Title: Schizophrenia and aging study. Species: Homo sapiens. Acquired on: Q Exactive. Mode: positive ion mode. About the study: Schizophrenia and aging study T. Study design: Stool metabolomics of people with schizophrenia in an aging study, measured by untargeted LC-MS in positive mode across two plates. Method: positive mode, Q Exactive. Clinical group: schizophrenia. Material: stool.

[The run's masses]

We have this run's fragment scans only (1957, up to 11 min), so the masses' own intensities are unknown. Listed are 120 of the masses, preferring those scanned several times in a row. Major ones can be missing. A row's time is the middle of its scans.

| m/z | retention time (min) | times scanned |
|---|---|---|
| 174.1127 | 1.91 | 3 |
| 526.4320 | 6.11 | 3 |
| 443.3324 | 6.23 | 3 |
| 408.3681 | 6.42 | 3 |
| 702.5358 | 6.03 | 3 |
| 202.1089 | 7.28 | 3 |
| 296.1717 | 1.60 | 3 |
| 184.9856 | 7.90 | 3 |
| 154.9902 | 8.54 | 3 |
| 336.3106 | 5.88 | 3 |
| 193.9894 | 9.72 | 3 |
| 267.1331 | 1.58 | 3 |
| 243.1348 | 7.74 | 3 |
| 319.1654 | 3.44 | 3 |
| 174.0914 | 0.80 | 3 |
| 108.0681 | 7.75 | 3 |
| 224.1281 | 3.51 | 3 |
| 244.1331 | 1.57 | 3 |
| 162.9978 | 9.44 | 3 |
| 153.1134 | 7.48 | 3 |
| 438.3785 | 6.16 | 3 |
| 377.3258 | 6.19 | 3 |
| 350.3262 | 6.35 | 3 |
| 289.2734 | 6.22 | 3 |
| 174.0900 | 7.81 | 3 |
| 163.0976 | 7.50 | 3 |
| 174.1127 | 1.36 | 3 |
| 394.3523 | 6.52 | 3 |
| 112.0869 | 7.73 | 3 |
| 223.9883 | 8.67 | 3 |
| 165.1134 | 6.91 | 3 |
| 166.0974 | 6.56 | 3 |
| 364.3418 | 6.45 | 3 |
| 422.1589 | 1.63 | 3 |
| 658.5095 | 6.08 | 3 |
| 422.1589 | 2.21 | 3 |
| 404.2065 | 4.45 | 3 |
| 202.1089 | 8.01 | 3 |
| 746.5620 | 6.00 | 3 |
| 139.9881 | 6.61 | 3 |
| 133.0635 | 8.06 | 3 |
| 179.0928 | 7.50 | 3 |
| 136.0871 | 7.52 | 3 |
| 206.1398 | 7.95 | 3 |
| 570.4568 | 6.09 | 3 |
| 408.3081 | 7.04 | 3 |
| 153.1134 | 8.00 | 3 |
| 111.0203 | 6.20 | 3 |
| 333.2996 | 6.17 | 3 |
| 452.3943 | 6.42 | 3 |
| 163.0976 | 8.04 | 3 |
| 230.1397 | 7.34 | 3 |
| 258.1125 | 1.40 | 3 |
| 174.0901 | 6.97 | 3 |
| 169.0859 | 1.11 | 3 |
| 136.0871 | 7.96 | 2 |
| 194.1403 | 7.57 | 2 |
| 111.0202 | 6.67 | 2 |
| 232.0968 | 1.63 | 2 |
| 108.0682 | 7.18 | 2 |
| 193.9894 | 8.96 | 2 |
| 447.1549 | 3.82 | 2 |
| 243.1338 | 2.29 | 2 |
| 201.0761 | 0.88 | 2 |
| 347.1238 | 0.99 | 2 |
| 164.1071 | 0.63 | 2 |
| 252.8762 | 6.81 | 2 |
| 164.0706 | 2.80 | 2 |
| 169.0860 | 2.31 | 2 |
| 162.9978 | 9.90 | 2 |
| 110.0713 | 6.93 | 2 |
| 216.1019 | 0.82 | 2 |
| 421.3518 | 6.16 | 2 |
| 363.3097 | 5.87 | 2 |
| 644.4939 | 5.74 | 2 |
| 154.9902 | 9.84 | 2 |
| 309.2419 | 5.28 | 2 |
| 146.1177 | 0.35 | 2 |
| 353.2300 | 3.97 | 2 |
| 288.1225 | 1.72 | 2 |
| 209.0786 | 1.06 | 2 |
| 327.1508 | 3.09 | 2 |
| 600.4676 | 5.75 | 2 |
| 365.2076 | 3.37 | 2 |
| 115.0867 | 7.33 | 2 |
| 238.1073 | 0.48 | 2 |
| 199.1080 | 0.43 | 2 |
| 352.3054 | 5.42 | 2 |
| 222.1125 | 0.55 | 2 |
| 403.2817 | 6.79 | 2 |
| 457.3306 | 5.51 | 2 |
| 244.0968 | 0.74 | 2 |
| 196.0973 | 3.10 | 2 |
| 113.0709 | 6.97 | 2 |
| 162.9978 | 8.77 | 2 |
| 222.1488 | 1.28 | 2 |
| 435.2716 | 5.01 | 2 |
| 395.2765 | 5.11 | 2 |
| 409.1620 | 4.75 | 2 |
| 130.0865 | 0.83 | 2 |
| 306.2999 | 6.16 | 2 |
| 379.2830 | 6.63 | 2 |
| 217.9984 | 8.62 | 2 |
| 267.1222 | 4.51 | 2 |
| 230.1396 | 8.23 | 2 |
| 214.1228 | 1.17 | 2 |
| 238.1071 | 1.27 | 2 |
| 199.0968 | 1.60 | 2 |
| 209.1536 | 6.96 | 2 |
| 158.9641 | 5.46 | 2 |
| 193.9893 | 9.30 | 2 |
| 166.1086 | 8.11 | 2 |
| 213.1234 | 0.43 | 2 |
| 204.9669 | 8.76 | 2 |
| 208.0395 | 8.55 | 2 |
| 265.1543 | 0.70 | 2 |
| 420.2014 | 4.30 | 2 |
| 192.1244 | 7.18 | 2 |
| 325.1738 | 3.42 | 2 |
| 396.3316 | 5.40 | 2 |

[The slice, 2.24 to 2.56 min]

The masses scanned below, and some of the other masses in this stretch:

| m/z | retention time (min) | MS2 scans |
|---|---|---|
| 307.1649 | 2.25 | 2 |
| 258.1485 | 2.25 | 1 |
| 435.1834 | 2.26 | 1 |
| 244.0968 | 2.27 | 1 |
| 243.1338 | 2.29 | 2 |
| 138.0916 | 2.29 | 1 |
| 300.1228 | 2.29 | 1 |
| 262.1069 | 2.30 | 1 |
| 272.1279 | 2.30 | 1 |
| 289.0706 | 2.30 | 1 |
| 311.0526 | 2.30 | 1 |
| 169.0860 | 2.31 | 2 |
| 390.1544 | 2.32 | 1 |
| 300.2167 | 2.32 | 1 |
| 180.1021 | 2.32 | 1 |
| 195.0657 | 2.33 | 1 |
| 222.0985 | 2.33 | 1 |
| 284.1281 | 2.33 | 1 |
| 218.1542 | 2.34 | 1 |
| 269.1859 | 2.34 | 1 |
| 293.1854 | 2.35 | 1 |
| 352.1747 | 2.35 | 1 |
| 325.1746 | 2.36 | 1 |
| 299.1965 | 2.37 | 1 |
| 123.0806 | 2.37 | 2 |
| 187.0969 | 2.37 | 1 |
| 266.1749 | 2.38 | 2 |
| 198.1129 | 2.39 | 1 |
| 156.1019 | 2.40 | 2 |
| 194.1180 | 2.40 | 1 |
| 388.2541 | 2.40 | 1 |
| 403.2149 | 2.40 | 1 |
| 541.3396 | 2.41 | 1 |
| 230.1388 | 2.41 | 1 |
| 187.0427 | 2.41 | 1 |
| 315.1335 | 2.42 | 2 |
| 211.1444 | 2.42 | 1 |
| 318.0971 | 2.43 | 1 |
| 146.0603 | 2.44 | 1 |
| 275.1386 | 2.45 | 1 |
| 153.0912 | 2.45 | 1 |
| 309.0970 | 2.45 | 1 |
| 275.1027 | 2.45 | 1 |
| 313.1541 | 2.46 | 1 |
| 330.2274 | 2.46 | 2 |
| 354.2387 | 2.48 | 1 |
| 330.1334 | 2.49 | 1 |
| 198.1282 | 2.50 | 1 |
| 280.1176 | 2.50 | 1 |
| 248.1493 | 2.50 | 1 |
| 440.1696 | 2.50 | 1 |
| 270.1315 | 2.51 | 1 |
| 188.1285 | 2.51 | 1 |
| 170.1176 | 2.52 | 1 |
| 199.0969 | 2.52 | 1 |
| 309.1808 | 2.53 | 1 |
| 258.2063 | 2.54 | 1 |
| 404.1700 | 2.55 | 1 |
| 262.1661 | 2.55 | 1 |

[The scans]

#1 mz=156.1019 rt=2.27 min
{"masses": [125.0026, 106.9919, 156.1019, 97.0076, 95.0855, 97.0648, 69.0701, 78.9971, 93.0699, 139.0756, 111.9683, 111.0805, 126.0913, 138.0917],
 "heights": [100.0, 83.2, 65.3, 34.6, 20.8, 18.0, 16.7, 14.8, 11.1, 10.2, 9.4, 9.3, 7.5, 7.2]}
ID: The ion is C8H14NO2+. Much of the strong signal is not assigned to this ion.

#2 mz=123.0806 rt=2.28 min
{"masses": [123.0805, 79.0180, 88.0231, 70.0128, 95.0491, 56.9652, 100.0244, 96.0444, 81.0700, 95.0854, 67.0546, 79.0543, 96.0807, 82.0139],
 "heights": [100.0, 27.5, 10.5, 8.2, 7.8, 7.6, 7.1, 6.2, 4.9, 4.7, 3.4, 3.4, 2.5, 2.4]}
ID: Ion C8H11O+, likely [M+H]+ of C8H10O; structure open.
Fragment ions:
  m/z 123.0805 C8H11O+ precursor
  m/z 95.0854 C7H11+ (loss of CO)
  m/z 95.0491 C6H7O+ (loss of C2H4)
  m/z 81.0700 C6H9+ (loss of C2H2O)
  m/z 79.0543 C6H7+ (loss of C2H4O)
  m/z 79.0180 C5H3O+ (loss of C3H8)
  m/z 67.0546 C5H7+ (loss of C3H4O)

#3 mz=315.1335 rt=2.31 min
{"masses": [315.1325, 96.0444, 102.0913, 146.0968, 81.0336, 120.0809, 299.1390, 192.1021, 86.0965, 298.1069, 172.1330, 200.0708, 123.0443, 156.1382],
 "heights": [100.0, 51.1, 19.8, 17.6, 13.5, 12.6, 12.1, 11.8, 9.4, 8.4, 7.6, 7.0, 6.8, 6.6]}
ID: Ion C17H19N2O4+, likely [M+H]+ of C17H18N2O4; structure open.
Fragment ions:
  m/z 315.1325 C17H19N2O4+ precursor
  m/z 298.1069 C17H16NO4+ (loss of NH3)
  m/z 200.0708 C12H10NO2+ (loss of C5H9NO2)
  m/z 192.1021 C11H14NO2+ (loss of C6H5NO2)
  m/z 146.0968 C10H12N+ (loss of C7H7NO4)
  m/z 123.0443 C7H7O2+ (loss of C10H12N2O2)
  m/z 120.0809 C8H10N+ (loss of C9H9NO4)
  m/z 102.0913 C5H12NO+
  m/z 96.0444 C5H6NO+
  m/z 86.0965 C5H12N+
  m/z 81.0336 C5H5O+
Structure candidates for C17H18N2O4 [M+H]+, most likely first:
  CC(Oc1cccnc1)C(=O)NC(Cc1ccccc1)C(=O)O (in silico), p=0.21
  other, p=0.79

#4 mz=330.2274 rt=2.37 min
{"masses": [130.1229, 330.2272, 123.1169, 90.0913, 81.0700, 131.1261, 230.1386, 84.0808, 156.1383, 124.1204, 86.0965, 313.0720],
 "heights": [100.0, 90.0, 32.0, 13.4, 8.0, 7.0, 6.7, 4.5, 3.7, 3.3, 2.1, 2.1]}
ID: Ion C17H32NO5+, likely [M+H]+ of C17H31NO5; structure open.
Fragment ions:
  m/z 330.2272 C17H32NO5+ precursor
  m/z 230.1386 C11H20NO4+ (loss of C6H12O)
  m/z 130.1229 C7H16NO+
  m/z 123.1169 C9H15+
  m/z 90.0913 C4H12NO+
  m/z 84.0808 C5H10N+
  m/z 81.0700 C6H9+

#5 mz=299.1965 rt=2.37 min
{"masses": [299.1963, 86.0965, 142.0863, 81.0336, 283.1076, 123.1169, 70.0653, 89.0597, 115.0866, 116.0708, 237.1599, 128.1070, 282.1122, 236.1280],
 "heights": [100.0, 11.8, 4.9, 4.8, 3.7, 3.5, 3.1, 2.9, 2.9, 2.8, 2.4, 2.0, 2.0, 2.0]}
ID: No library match. Candidate ion formulas, none certain: C15H27N2O4+, score 0.45. Fragments with one fitting formula: 142.0863 C7H12NO2+, 128.1070 C7H14NO+, 123.1169 C9H15+, 116.0708 C5H10NO2+, 115.0866 C5H11N2O+, 89.0597 C4H9O2+, 86.0965 C5H12N+, 81.0336 C5H5O+, 70.0653 C4H8N+.

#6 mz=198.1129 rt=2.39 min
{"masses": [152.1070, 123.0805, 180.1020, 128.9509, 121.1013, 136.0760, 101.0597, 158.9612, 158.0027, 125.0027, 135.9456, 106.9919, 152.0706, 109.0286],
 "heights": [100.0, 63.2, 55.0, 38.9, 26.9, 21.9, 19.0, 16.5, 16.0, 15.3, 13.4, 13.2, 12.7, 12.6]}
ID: Ion C10H16NO3+, likely [M+H]+ of C10H15NO3; structure open.
Fragment ions:
  m/z 180.1020 C10H14NO2+ (loss of H2O)
  m/z 152.1070 C9H14NO+ (loss of CH2O2)
  m/z 152.0706 C8H10NO2+ (loss of C2H6O)
  m/z 136.0760 C8H10NO+ (loss of C2H6O2)
  m/z 123.0805 C8H11O+ (loss of C2H5NO2)
  m/z 121.1013 C9H13+ (loss of CH3NO3)
  m/z 109.0286 C6H5O2+ (loss of C4H11NO)
  m/z 101.0597 C5H9O2+ (loss of C5H7NO)

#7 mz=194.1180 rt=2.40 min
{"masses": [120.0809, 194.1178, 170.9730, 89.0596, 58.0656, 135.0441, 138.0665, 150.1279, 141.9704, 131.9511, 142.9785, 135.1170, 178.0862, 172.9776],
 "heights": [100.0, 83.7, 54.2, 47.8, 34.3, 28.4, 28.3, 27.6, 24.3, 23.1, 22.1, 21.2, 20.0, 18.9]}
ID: Best ion formula, uncertain: C11H16NO2+.
Fragment ions:
  m/z 194.1178 C11H16NO2+ precursor
  m/z 178.0862 C10H12NO2+ (loss of CH4)
  m/z 150.1279 C10H16N+ (loss of CO2)
  m/z 135.1170 C10H15+ (loss of CHNO2)
  m/z 135.0441 C8H7O2+ (loss of C3H9N)
  m/z 120.0809 C8H10N+ (loss of C3H6O2)
  m/z 58.0656 C3H8N+ (loss of C8H8O2)

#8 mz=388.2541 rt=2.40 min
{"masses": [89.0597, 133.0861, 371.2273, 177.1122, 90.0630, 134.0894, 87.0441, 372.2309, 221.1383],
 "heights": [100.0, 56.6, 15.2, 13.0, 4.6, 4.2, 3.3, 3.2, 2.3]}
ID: Likely Octaethylene glycol, OCCOCCOCCOCCOCCOCCOCCOCCO (C16H34O9, [M+NH4]+). Class: Organooxygen compounds.
Fragment ions:
  m/z 371.2273 C16H35O9+ (loss of NH3)
  m/z 177.1122 C8H17O4+
  m/z 133.0861 C6H13O3+
  m/z 89.0597 C4H9O2+
Structure candidates for C16H34O9 [M+NH4]+, most likely first:
  Octaethylene glycol, OCCOCCOCCOCCOCCOCCOCCOCCO, p=0.90
  other, p=0.10

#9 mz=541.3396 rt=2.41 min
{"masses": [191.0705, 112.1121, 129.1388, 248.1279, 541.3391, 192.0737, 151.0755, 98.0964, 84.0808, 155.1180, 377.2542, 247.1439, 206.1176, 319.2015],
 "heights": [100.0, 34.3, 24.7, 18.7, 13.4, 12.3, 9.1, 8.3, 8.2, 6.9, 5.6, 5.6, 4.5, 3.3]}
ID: Ion C30H45N4O5+, likely [M+H]+ of C30H44N4O5; structure open.
Fragment ions:
  m/z 541.3391 C30H45N4O5+ precursor
  m/z 377.2542 C20H33N4O3+ (loss of C10H12O2)
  m/z 248.1279 C14H18NO3+
  m/z 247.1439 C14H19N2O2+
  m/z 206.1176 C12H16NO2+
  m/z 191.0705 C11H11O3+
  m/z 155.1180 C8H15N2O+
  m/z 151.0755 C9H11O2+
  m/z 129.1388 C7H17N2+
  m/z 112.1121 C7H14N+
  m/z 98.0964 C6H12N+
  m/z 84.0808 C5H10N+

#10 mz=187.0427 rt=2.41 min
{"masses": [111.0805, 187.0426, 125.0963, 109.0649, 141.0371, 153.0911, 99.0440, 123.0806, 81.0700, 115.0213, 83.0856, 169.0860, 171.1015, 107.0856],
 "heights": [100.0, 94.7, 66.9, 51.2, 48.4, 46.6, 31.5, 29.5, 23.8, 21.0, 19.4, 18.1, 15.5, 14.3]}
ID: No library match. No confident formula. Neutral losses: CH2O2 to 141.0371, SO3 to 107.0856. Fragments with one fitting formula: 123.0806 C8H11O+, 111.0805 C7H11O+, 109.0649 C7H9O+, 107.0856 C8H11+, 99.0440 C5H7O2+, 83.0856 C6H11+, 81.0700 C6H9+.

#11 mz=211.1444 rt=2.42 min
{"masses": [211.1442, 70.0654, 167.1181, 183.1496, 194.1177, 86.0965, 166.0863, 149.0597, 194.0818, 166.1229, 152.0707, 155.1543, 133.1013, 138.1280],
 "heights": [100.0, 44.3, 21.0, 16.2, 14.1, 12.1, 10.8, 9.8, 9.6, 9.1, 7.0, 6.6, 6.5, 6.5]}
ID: [M+H]+ of C11H18N2O2; probably Cyclo(proline-leucine), CC(C)CC1NC(=O)C2CCCN2C1=O or a near isomer.
Fragment ions:
  m/z 211.1442 C11H19N2O2+ precursor
  m/z 194.1177 C11H16NO2+ (loss of NH3)
  m/z 183.1496 C10H19N2O+ (loss of CO)
  m/z 167.1181 C9H15N2O+ (loss of C2H4O)
  m/z 166.1229 C10H16NO+ (loss of CH3NO)
  m/z 166.0863 C9H12NO2+ (loss of C2H7N)
  m/z 155.1543 C9H19N2+ (loss of C2O2)
  m/z 152.0707 C8H10NO2+ (loss of C3H9N)
  m/z 138.1280 C9H16N+ (loss of C2H3NO2)
  m/z 133.1013 C10H13+ (loss of CH6N2O2)
  m/z 86.0965 C5H12N+ (loss of C6H7NO2)
  m/z 70.0654 C4H8N+ (loss of C7H11NO2)
Structure candidates for C11H18N2O2 [M+H]+, most likely first:
  Cyclo(proline-leucine), CC(C)CC1NC(=O)C2CCCN2C1=O, p=0.44
  other, p=0.56

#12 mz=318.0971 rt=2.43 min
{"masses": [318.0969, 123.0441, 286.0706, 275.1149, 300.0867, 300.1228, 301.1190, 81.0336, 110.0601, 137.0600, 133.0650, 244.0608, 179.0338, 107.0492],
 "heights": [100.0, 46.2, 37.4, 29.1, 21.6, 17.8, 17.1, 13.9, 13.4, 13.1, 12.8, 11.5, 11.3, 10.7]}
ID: Ion C16H16NO6+, likely [M+H]+ of C16H15NO6; structure open.
Fragment ions:
  m/z 318.0969 C16H16NO6+ precursor
  m/z 300.0867 C16H14NO5+ (loss of H2O)
  m/z 286.0706 C15H12NO5+ (loss of CH4O)
  m/z 244.0608 C13H10NO4+ (loss of C3H6O2)
  m/z 179.0338 C9H7O4+ (loss of C7H9NO2)
  m/z 137.0600 C8H9O2+ (loss of C8H7NO4)
  m/z 133.0650 C9H9O+ (loss of C7H7NO5)
  m/z 123.0441 C7H7O2+ (loss of C9H9NO4)
  m/z 110.0601 C6H8NO+
  m/z 107.0492 C7H7O+
  m/z 81.0336 C5H5O+

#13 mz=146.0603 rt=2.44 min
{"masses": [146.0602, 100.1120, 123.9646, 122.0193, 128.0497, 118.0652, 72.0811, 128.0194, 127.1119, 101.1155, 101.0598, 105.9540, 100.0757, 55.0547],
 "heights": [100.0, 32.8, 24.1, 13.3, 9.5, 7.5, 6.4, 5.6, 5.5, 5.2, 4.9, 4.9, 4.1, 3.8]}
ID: The ion is C9H8NO+. A better scan would help confirm this.

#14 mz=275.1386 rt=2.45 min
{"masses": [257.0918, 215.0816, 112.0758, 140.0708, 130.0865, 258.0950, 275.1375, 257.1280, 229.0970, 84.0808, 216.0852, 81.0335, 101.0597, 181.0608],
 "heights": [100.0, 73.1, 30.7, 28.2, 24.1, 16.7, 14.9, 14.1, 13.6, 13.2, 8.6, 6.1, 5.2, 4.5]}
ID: Ion C15H19N2O3+, likely [M+H]+ of C15H18N2O3; structure open.
Fragment ions:
  m/z 275.1375 C15H19N2O3+ precursor
  m/z 257.1280 C15H17N2O2+ (loss of H2O)
  m/z 229.0970 C13H13N2O2+ (loss of C2H6O)
  m/z 215.0816 C12H11N2O2+ (loss of C3H8O)
  m/z 181.0608 C8H9N2O3+ (loss of C7H10)
  m/z 140.0708 C7H10NO2+ (loss of C8H9NO)
  m/z 130.0865 C6H12NO2+ (loss of C9H7NO)
  m/z 112.0758 C6H10NO+ (loss of C9H9NO2)
  m/z 101.0597 C5H9O2+ (loss of C10H10N2O)
  m/z 84.0808 C5H10N+ (loss of C10H9NO3)
  m/z 81.0335 C5H5O+ (loss of C10H14N2O2)

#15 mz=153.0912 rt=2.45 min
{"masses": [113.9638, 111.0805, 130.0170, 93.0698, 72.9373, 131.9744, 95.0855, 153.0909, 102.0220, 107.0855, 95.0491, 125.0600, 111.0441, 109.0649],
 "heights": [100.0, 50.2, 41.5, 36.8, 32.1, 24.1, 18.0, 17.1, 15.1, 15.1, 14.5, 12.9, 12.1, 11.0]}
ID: Ion C9H13O2+, likely [M+H]+ of C9H12O2; structure open.

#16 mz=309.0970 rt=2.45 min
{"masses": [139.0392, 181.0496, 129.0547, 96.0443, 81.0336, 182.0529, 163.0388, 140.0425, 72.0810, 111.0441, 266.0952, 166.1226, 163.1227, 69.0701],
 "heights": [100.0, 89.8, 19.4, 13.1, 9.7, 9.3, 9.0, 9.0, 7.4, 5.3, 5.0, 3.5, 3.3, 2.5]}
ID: Best ion formula, uncertain: C15H17O7+.
Fragment ions:
  m/z 181.0496 C9H9O4+ (loss of C6H8O3)
  m/z 163.0388 C9H7O3+ (loss of C6H10O4)
  m/z 139.0392 C7H7O3+ (loss of C8H10O4)
  m/z 129.0547 C6H9O3+ (loss of C9H8O4)
  m/z 111.0441 C6H7O2+ (loss of C9H10O5)
  m/z 81.0336 C5H5O+

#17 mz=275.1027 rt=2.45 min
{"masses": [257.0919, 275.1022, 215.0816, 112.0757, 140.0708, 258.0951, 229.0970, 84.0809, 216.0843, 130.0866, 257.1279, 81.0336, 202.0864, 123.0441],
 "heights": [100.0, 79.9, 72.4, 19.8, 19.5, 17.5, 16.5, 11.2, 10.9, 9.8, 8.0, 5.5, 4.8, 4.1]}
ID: Ion C14H15N2O4+, likely [M+H]+ of C14H14N2O4; structure open.
Fragment ions:
  m/z 275.1022 C14H15N2O4+ precursor
  m/z 257.0919 C14H13N2O3+ (loss of H2O)
  m/z 229.0970 C13H13N2O2+ (loss of CH2O2)
  m/z 215.0816 C12H11N2O2+ (loss of C2H4O2)
  m/z 202.0864 C12H12NO2+ (loss of C2H3NO2)
  m/z 140.0708 C7H10NO2+ (loss of C7H5NO2)
  m/z 123.0441 C7H7O2+ (loss of C7H8N2O2)
  m/z 112.0757 C6H10NO+ (loss of C8H5NO3)
  m/z 84.0809 C5H10N+ (loss of C9H5NO4)
  m/z 81.0336 C5H5O+ (loss of C9H10N2O3)
Structure candidates for C14H14N2O4 [M+H]+, most likely first:
  O=C(O)CC1NC(C(=O)O)Cc2c1[nH]c1ccccc21 (in silico), p=0.10
  CC1(C(=O)O)NC(C(=O)O)Cc2c1[nH]c1ccccc21, p=0.08
  other, p=0.82

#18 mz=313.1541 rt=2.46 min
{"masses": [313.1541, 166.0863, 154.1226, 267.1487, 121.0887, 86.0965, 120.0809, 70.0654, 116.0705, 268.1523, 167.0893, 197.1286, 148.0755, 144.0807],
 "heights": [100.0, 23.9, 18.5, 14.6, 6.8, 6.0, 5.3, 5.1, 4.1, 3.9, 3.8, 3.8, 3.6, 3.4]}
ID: Ion C18H21N2O3+, likely [M+H]+ of C18H20N2O3; structure open. Class: Carboxylic acids and derivatives.
Fragment ions:
  m/z 313.1541 C18H21N2O3+ precursor
  m/z 267.1487 C17H19N2O+ (loss of CH2O2)
  m/z 197.1286 C10H17N2O2+ (loss of C8H4O)
  m/z 166.0863 C9H12NO2+ (loss of C9H9NO)
  m/z 154.1226 C9H16NO+ (loss of C9H5NO2)
  m/z 148.0755 C9H10NO+ (loss of C9H11NO2)
  m/z 144.0807 C10H10N+ (loss of C8H11NO3)
  m/z 121.0887 C8H11N+•
  m/z 120.0809 C8H10N+ (loss of C10H11NO3)
  m/z 116.0705 C5H10NO2+ (loss of C13H11NO)
  m/z 86.0965 C5H12N+
  m/z 70.0654 C4H8N+
Structure candidates for C18H20N2O3 [M+H]+, most likely first:
  Phe-Phe, NC(Cc1ccccc1)C(=O)NC(Cc1ccccc1)C(=O)O, p=0.22
  other, p=0.78

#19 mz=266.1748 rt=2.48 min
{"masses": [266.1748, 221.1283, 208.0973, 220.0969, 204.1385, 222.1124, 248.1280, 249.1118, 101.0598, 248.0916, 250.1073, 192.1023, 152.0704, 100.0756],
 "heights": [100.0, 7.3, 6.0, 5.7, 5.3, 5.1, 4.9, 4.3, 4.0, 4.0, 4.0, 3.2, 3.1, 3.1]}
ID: Ion C15H24NO3+, likely [M+H]+ of C15H23NO3; structure open.
Fragment ions:
  m/z 266.1748 C15H24NO3+ precursor
  m/z 222.1124 C12H16NO3+ (loss of C3H8)
  m/z 208.0973 C11H14NO3+ (loss of C4H10)
  m/z 204.1385 C13H18NO+ (loss of C2H6O2)
  m/z 192.1023 C11H14NO2+ (loss of C4H10O)
  m/z 152.0704 C8H10NO2+ (loss of C7H14O)
  m/z 101.0598 C5H9O2+ (loss of C10H15NO)
  m/z 100.0756 C5H10NO+ (loss of C10H14O2)

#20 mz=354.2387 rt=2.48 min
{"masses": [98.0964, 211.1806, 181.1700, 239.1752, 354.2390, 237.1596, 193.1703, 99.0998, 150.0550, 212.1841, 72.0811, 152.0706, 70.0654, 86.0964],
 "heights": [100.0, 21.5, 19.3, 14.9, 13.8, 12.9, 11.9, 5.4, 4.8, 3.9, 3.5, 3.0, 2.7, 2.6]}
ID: Ion C18H32N3O4+, likely [M+H]+ of C18H31N3O4; structure open.
Fragment ions:
  m/z 354.2390 C18H32N3O4+ precursor
  m/z 239.1752 C13H23N2O2+ (loss of C5H9NO2)
  m/z 237.1596 C13H21N2O2+ (loss of C5H11NO2)
  m/z 211.1806 C12H23N2O+ (loss of C6H9NO3)
  m/z 193.1703 C12H21N2+ (loss of C6H11NO4)
  m/z 181.1700 C11H21N2+ (loss of C7H11NO4)
  m/z 150.0550 C8H8NO2+
  m/z 98.0964 C6H12N+

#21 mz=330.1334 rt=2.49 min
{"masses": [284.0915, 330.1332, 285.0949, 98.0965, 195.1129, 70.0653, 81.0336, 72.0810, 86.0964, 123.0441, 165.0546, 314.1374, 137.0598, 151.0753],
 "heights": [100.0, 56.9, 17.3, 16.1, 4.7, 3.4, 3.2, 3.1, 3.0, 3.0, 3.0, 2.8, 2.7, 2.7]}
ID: Best ion formula, uncertain: C18H20NO5+. A better scan would help confirm this.
Fragment ions:
  m/z 330.1332 C18H20NO5+ precursor
  m/z 284.0915 C16H14NO4+ (loss of C2H6O)
  m/z 98.0965 C6H12N+

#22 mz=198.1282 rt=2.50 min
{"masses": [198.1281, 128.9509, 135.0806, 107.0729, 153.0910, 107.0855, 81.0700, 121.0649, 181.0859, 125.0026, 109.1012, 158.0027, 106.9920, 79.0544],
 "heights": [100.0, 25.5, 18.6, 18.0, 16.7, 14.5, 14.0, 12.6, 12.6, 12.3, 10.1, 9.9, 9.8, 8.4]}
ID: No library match. No confident formula. Fragments with one fitting formula: 79.0544 C6H7+.

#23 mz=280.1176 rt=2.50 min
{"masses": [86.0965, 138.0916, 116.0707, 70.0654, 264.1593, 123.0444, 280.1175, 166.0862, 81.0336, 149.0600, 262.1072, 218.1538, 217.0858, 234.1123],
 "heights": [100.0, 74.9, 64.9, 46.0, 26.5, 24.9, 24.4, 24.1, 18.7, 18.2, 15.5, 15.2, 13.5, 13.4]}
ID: Ion C14H18NO5+, likely [M+H]+ of C14H17NO5; structure open.
Fragment ions:
  m/z 280.1175 C14H18NO5+ precursor
  m/z 262.1072 C14H16NO4+ (loss of H2O)
  m/z 234.1123 C13H16NO3+ (loss of CH2O2)
  m/z 217.0858 C13H13O3+ (loss of CH5NO2)
  m/z 166.0862 C9H12NO2+ (loss of C5H6O3)
  m/z 149.0600 C9H9O2+ (loss of C5H9NO3)
  m/z 138.0916 C8H12NO+ (loss of C6H6O4)
  m/z 123.0444 C7H7O2+ (loss of C7H11NO3)
  m/z 116.0707 C5H10NO2+ (loss of C9H8O3)
  m/z 86.0965 C5H12N+ (loss of C9H6O5)
  m/z 81.0336 C5H5O+ (loss of C9H13NO4)
  m/z 70.0654 C4H8N+

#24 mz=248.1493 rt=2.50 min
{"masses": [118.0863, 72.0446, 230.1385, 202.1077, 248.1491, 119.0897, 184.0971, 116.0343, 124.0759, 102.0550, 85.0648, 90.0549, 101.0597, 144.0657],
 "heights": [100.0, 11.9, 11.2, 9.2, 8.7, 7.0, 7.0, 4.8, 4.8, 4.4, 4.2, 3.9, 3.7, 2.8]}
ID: Likely CCOC(=O)CCNC(=O)C(O)C(C)(C)CO (C11H21NO5, [M+H]+). Class: Carboxylic acids and derivatives.
Fragment ions:
  m/z 248.1491 C11H22NO5+ precursor
  m/z 230.1385 C11H20NO4+ (loss of H2O)
  m/z 202.1077 C9H16NO4+ (loss of C2H6O)
  m/z 184.0971 C9H14NO3+
  m/z 124.0759 C7H10NO+
  m/z 118.0863 C5H12NO2+ (loss of C6H10O3)
  m/z 116.0343 C4H6NO3+ (loss of C7H16O2)
  m/z 102.0550 C4H8NO2+ (loss of C7H14O3)
  m/z 85.0648 C5H9O+ (loss of C6H13NO4)
  m/z 72.0446 C3H6NO+ (loss of C8H16O4)
Structure candidates for C11H21NO5 [M+H]+, most likely first:
  CCOC(=O)CCNC(=O)C(O)C(C)(C)CO, p=0.74
  other, p=0.26

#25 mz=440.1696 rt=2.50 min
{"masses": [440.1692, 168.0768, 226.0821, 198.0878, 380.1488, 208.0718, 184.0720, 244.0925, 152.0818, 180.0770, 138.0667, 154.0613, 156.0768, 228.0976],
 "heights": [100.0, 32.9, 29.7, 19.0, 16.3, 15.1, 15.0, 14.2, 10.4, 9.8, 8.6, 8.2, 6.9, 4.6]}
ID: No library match. Candidate ion formulas, none certain: C16H30N3O9S+, score 0.71. If C16H30N3O9S+: peaks explained: 380.1488 C14H26N3O7S+, 244.0925 C9H14N3O5+, 228.0976 C9H14N3O4+, 226.0821 C9H12N3O4+, 208.0718 C9H10N3O3+, 198.0878 C8H12N3O3+, 184.0720 C7H10N3O3+, 180.0770 C8H10N3O2+, 168.0768 C7H10N3O2+, 156.0768 C6H10N3O2+, 154.0613 C6H8N3O2+, 152.0818 C7H10N3O+, 138.0667 C6H8N3O+. Neutral losses: C2H4O2 to 380.1488.

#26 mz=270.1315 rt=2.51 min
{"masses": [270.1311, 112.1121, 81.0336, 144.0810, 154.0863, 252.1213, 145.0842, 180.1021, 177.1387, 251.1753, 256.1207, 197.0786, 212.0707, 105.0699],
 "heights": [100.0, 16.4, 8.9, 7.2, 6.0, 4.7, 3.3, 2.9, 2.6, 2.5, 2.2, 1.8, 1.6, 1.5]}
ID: Appears at about the same time as scan 24, and the two masses fit one molecule, C11H21NO5, as [M+H]+ there and [M+Na]+ here. So this ion is probably C11H21NNaO5+.
Fragment ions:
  m/z 270.1311 C11H21NNaO5+ precursor
  m/z 252.1213 C11H19NNaO4+ (loss of H2O)
  m/z 197.0786 C8H14NaO4+ (loss of C3H7NO)
  m/z 180.1021 C10H14NO2+
  m/z 154.0863 C8H12NO2+
  m/z 144.0810 C10H10N+
  m/z 112.1121 C7H14N+ (loss of C4H7NaO5)
  m/z 105.0699 C8H9+
  m/z 81.0336 C5H5O+

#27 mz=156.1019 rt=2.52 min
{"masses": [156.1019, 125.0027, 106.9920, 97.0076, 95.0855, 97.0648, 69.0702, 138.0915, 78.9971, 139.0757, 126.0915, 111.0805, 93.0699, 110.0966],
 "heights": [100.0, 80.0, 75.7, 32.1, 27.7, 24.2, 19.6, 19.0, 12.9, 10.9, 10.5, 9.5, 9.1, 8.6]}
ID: Ion C8H14NO2+, likely [M+H]+ of C8H13NO2; structure open.

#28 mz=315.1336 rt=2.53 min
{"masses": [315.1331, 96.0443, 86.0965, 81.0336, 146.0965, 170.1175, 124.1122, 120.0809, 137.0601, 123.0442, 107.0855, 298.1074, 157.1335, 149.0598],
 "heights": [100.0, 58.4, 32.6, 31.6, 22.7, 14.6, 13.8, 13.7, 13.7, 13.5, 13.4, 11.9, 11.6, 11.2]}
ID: Ion C17H19N2O4+, likely [M+H]+ of C17H18N2O4; structure open.
Fragment ions:
  m/z 315.1331 C17H19N2O4+ precursor
  m/z 298.1074 C17H16NO4+ (loss of NH3)
  m/z 149.0598 C9H9O2+ (loss of C8H10N2O2)
  m/z 146.0965 C10H12N+ (loss of C7H7NO4)
  m/z 137.0601 C8H9O2+ (loss of C9H10N2O2)
  m/z 124.1122 C8H14N+ (loss of C9H5NO4)
  m/z 123.0442 C7H7O2+ (loss of C10H12N2O2)
  m/z 120.0809 C8H10N+ (loss of C9H9NO4)
  m/z 107.0855 C8H11+
  m/z 96.0443 C5H6NO+
  m/z 86.0965 C5H12N+
  m/z 81.0336 C5H5O+
Structure candidates for C17H18N2O4 [M+H]+, most likely first:
  CC(Oc1cccnc1)C(=O)NC(Cc1ccccc1)C(=O)O (in silico), p=0.13
  other, p=0.87

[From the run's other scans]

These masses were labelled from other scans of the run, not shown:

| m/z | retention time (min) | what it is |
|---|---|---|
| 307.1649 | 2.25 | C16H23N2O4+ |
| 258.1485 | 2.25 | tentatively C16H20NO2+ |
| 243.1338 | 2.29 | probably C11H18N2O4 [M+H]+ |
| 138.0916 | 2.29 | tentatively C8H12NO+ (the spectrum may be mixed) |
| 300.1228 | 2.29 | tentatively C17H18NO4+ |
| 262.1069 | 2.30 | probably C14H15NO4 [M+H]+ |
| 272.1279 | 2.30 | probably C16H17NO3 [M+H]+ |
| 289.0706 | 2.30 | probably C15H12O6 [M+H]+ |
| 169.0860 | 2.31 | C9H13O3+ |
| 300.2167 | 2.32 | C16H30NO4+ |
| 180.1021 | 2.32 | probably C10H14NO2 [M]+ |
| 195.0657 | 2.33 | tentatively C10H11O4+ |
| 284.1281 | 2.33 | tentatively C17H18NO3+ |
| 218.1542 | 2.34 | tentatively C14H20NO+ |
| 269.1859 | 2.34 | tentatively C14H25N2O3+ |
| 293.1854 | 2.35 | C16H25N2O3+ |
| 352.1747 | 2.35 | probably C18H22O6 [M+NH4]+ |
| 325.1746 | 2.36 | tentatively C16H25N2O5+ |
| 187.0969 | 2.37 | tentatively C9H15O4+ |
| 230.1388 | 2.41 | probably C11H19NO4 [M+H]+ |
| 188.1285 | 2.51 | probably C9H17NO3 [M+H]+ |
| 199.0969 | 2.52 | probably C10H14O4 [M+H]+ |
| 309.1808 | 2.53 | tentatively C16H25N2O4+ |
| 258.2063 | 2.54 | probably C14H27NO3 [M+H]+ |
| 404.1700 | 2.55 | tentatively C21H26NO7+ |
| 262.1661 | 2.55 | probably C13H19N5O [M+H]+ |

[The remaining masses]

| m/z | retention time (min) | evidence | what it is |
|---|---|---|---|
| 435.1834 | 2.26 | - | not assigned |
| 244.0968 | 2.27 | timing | probably [M+H-H2O]+ of the molecule that gives 262.1069 (C14H15NO4) |
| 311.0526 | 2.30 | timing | probably [M+Na]+ of the molecule that gives 289.0706 (C15H12O6) |
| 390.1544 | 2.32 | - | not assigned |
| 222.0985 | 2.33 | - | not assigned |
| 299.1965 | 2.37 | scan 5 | not assigned |
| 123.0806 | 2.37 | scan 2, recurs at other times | probably C8H10O [M+H]+ (perhaps background, or a peak's tail) |
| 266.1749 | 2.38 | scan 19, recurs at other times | probably C15H23NO3 [M+H]+ (perhaps background, or a peak's tail) |
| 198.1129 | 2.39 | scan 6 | probably C10H15NO3 [M+H]+ |
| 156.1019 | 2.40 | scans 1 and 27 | probably C8H13NO2 [M+H]+ |
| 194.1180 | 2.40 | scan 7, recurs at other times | tentatively C11H16NO2+ (perhaps background, or a peak's tail) |
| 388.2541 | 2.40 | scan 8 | likely Octaethylene glycol, C16H34O9 [M+NH4]+, usually a lab contaminant |
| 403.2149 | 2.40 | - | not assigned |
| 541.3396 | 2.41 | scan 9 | probably C30H44N4O5 [M+H]+ |
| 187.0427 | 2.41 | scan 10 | not assigned |
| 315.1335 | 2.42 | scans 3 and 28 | probably C17H18N2O4 [M+H]+ |
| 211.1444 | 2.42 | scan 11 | likely Cyclo(proline-leucine) or an isomer, C11H18N2O2 [M+H]+ |
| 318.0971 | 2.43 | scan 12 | probably C16H15NO6 [M+H]+ |
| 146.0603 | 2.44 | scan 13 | probably C9H8NO+ |
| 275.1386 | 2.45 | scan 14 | probably C15H18N2O3 [M+H]+ |
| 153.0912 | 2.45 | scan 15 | probably C9H12O2 [M+H]+ |
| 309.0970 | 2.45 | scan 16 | tentatively C15H17O7+ |
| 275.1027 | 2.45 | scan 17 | probably C14H14N2O4 [M+H]+ |
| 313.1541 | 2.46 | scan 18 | probably C18H20N2O3 [M+H]+ |
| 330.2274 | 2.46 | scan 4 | probably C17H31NO5 [M+H]+ |
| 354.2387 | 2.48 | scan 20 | probably C18H31N3O4 [M+H]+ |
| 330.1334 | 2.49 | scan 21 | tentatively C18H20NO5+ |
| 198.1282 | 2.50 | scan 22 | not assigned |
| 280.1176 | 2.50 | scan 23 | probably C14H17NO5 [M+H]+ |
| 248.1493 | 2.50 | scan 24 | likely CCOC(=O)CCNC(=O)C(O)C(C)(C)CO, C11H21NO5 [M+H]+ |
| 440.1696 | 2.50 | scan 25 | not assigned |
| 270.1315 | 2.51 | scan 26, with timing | probably [M+Na]+ of the molecule that gives 248.1493 (likely CCOC(=O)CCNC(=O)C(O)C(C)(C)CO) |
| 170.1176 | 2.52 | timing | probably [M+NH4]+ of the molecule that gives 153.0912 (C9H12O2) |

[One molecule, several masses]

- At 2.30 min, 2 masses probably come from one molecule, C14H15NO4: 262.1069 [M+H]+ and 244.0968 [M+H-H2O]+.
- At 2.30 min, 2 masses probably come from one molecule, C15H12O6: 289.0706 [M+H]+ and 311.0526 [M+Na]+.
- At 2.45 min, 2 masses probably come from one molecule, C9H12O2: 153.0912 [M+H]+ and 170.1176 [M+NH4]+.
- At 2.50 min, 2 masses probably come from one molecule, likely CCOC(=O)CCNC(=O)C(O)C(C)(C)CO (C11H21NO5): 248.1493 [M+H]+ and 270.1315 [M+Na]+.